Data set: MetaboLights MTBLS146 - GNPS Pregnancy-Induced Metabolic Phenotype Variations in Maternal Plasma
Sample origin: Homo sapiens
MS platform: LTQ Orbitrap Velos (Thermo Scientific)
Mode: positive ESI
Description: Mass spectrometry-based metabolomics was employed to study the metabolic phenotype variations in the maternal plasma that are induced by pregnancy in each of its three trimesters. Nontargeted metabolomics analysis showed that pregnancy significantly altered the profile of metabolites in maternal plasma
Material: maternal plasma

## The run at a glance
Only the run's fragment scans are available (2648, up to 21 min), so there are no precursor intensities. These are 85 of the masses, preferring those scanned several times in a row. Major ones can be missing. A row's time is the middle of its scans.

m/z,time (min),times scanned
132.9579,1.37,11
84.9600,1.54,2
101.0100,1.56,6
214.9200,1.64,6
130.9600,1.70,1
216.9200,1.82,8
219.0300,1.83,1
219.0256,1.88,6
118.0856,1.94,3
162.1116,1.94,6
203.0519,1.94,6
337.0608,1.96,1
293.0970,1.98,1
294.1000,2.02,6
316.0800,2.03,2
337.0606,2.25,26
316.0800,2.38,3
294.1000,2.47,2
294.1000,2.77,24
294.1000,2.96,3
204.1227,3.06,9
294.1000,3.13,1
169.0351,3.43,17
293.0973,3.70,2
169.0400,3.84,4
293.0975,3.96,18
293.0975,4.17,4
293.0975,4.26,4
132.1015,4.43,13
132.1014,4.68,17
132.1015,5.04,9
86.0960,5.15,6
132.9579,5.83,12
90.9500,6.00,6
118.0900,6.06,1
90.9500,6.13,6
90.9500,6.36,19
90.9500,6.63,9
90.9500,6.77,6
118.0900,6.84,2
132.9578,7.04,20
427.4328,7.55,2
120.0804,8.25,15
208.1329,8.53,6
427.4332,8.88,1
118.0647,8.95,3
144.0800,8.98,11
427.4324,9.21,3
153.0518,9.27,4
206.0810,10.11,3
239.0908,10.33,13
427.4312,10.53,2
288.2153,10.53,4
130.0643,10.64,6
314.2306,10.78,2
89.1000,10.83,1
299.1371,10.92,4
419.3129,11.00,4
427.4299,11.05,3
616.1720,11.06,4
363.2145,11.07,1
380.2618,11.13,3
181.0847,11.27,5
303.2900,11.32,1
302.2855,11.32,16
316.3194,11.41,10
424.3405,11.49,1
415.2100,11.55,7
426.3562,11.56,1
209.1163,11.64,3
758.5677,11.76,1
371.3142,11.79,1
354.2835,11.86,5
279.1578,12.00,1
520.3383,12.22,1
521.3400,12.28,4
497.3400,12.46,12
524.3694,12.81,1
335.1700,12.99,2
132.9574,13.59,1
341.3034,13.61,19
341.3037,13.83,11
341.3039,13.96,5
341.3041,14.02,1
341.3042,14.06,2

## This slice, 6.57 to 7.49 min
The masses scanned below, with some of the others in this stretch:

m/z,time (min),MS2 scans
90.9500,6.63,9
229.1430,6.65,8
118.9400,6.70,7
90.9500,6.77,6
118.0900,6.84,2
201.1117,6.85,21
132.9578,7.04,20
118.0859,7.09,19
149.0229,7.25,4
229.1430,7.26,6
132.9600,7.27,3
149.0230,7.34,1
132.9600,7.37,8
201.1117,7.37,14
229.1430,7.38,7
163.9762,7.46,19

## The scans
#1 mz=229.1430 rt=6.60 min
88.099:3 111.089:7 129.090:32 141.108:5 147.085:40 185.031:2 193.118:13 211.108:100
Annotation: Best ion formula, uncertain: C12H21O4+. A better scan would help confirm this. Much of the strong signal is not assigned to this ion.

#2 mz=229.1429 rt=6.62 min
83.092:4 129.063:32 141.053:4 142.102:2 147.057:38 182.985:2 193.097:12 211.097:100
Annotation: Best ion formula, uncertain: C12H21O4+. A better scan would help confirm this. Much of the strong signal is not assigned to this ion.

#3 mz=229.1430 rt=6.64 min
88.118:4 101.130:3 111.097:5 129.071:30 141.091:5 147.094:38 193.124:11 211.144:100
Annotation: Best ion formula, uncertain: C12H21O4+. A better scan would help confirm this. Much of the strong signal is not assigned to this ion.

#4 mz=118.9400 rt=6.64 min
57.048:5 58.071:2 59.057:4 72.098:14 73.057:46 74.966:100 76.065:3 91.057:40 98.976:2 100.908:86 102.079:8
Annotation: Reads as inorganic or metal-containing ion. A better scan would help confirm this.

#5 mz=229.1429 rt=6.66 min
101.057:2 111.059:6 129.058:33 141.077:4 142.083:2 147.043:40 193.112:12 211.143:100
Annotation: Best ion formula, uncertain: C12H21O4+. A better scan would help confirm this. Much of the strong signal is not assigned to this ion.

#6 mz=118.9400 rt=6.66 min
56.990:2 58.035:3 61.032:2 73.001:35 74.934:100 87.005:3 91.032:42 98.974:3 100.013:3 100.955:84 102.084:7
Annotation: Reads as inorganic or metal-containing ion. A better scan would help confirm this.

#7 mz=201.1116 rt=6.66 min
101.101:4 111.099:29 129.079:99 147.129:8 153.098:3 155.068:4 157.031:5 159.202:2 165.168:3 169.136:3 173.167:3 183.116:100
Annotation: Best ion formula, uncertain: C10H17O4+. A better scan would help confirm this. Much of the strong signal is not assigned to this ion.

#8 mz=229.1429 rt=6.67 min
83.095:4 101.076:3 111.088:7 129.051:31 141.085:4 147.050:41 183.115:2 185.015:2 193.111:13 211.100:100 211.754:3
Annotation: Best ion formula, uncertain: C12H21O4+. A better scan would help confirm this. Much of the strong signal is not assigned to this ion.

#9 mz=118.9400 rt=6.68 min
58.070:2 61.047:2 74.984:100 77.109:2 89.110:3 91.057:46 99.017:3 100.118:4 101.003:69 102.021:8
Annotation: Reads as inorganic or metal-containing ion. A better scan would help confirm this.

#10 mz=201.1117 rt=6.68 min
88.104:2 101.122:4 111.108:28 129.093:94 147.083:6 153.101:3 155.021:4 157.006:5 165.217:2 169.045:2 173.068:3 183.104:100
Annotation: Best ion formula, uncertain: C10H17O4+. A better scan would help confirm this. Much of the strong signal is not assigned to this ion.

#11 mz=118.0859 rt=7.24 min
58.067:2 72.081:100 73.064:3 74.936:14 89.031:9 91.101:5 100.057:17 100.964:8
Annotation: Ion formula C5H12NO2+; adduct and structure open. Class: Carboxylic acids and derivatives.
Peaks: 72.081 C4H10N+ (loss of CH2O2)

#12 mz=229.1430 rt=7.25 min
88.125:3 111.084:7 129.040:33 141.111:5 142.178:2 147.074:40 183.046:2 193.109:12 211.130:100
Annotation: Best ion formula, uncertain: C12H21O4+. A better scan would help confirm this.

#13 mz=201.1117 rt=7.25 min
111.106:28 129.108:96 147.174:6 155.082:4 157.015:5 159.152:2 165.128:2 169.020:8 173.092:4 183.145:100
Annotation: Best ion formula, uncertain: C10H17O4+. A better scan would help confirm this. Much of the strong signal is not assigned to this ion.

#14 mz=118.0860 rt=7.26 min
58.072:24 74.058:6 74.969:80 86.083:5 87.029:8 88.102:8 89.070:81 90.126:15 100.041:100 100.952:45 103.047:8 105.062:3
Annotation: Best ion formula, uncertain: C5H12NO2+. Much of the strong signal is not assigned to this ion.

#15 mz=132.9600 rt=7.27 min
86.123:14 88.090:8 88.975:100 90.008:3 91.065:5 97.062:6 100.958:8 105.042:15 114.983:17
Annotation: Reads as inorganic or metal-containing ion. A better scan would help confirm this.

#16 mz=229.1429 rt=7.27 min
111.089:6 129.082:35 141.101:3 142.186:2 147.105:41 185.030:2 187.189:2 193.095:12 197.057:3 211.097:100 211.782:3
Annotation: Best ion formula, uncertain: C12H21O4+. A better scan would help confirm this. Much of the strong signal is not assigned to this ion.

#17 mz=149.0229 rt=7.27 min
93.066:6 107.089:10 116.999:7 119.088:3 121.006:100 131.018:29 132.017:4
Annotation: Best ion formula, uncertain: C8H5O3+. A better scan would help confirm this. Much of the strong signal is not assigned to this ion.

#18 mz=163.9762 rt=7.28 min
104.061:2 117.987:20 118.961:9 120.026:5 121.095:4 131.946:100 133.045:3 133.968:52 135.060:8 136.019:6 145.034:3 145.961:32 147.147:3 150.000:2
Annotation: Reads as inorganic or metal-containing ion. A better scan would help confirm this.

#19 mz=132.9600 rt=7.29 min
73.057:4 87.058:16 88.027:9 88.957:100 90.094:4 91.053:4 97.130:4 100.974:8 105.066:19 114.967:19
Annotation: Reads as inorganic or metal-containing ion. A better scan would help confirm this.

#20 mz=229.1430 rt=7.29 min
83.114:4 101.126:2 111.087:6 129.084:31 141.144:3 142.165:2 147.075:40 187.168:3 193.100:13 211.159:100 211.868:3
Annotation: Best ion formula, uncertain: C12H21O4+. A better scan would help confirm this. Much of the strong signal is not assigned to this ion.

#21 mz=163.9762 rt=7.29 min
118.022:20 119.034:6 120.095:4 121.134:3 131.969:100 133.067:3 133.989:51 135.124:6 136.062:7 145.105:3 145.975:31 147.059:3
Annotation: Reads as inorganic or metal-containing ion. A better scan would help confirm this.

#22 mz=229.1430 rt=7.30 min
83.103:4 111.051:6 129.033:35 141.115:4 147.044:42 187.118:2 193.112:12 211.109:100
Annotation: Best ion formula, uncertain: C12H21O4+. A better scan would help confirm this. Much of the strong signal is not assigned to this ion.

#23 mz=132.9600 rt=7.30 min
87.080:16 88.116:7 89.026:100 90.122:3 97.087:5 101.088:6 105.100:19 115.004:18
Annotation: Reads as inorganic or metal-containing ion. A better scan would help confirm this.

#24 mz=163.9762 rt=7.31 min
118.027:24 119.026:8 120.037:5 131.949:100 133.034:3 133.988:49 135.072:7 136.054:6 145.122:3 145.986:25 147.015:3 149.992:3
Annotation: Reads as inorganic or metal-containing ion. A better scan would help confirm this.

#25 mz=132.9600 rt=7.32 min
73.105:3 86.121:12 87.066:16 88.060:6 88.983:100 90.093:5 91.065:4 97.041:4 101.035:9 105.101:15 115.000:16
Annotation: Reads as inorganic or metal-containing ion. A better scan would help confirm this.

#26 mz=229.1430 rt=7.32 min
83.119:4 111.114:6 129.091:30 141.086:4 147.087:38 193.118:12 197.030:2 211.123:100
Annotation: Best ion formula, uncertain: C12H21O4+. A better scan would help confirm this. Much of the strong signal is not assigned to this ion.

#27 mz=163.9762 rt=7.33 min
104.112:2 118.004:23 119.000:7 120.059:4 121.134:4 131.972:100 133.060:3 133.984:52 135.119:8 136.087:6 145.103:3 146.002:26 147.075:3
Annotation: Reads as inorganic or metal-containing ion. A better scan would help confirm this.

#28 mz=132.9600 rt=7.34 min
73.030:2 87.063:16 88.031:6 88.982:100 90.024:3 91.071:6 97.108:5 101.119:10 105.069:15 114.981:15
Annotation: Reads as inorganic or metal-containing ion. A better scan would help confirm this.

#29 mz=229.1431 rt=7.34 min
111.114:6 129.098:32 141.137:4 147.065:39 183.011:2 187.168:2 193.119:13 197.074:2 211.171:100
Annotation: Ion formula C12H21O4+; adduct and structure open. A better scan would help confirm this. Much of the strong signal is not assigned to this ion.

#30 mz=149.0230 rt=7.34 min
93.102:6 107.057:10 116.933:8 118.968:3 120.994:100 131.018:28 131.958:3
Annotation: Best ion formula, uncertain: C8H5O3+. A better scan would help confirm this.

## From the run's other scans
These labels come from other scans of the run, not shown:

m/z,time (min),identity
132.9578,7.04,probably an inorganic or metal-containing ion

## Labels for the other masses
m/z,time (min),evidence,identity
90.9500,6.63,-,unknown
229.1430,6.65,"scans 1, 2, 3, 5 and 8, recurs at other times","tentatively C12H21O4+ (the spectrum may be mixed) (perhaps background, or a peak's tail)"
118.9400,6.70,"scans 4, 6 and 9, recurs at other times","probably an inorganic or metal-containing ion (perhaps background, or a peak's tail)"
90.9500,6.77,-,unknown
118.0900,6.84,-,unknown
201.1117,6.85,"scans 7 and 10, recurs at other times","tentatively C10H17O4+ (the spectrum may be mixed) (perhaps background, or a peak's tail)"
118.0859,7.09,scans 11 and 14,C5H12NO2+
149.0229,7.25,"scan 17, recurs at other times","tentatively C8H5O3+ (the spectrum may be mixed) (perhaps background, or a peak's tail)"
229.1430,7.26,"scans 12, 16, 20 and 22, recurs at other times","tentatively C12H21O4+ (perhaps background, or a peak's tail)"
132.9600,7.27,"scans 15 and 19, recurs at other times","probably an inorganic or metal-containing ion (perhaps background, or a peak's tail)"
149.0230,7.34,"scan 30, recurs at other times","tentatively C8H5O3+ (perhaps background, or a peak's tail)"
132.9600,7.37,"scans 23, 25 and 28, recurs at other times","probably an inorganic or metal-containing ion (perhaps background, or a peak's tail)"
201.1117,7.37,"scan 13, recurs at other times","tentatively C10H17O4+ (the spectrum may be mixed) (perhaps background, or a peak's tail)"
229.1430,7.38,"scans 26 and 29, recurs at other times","tentatively C12H21O4+ (the spectrum may be mixed) (perhaps background, or a peak's tail)"
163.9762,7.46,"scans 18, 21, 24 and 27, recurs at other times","probably an inorganic or metal-containing ion (perhaps background, or a peak's tail)"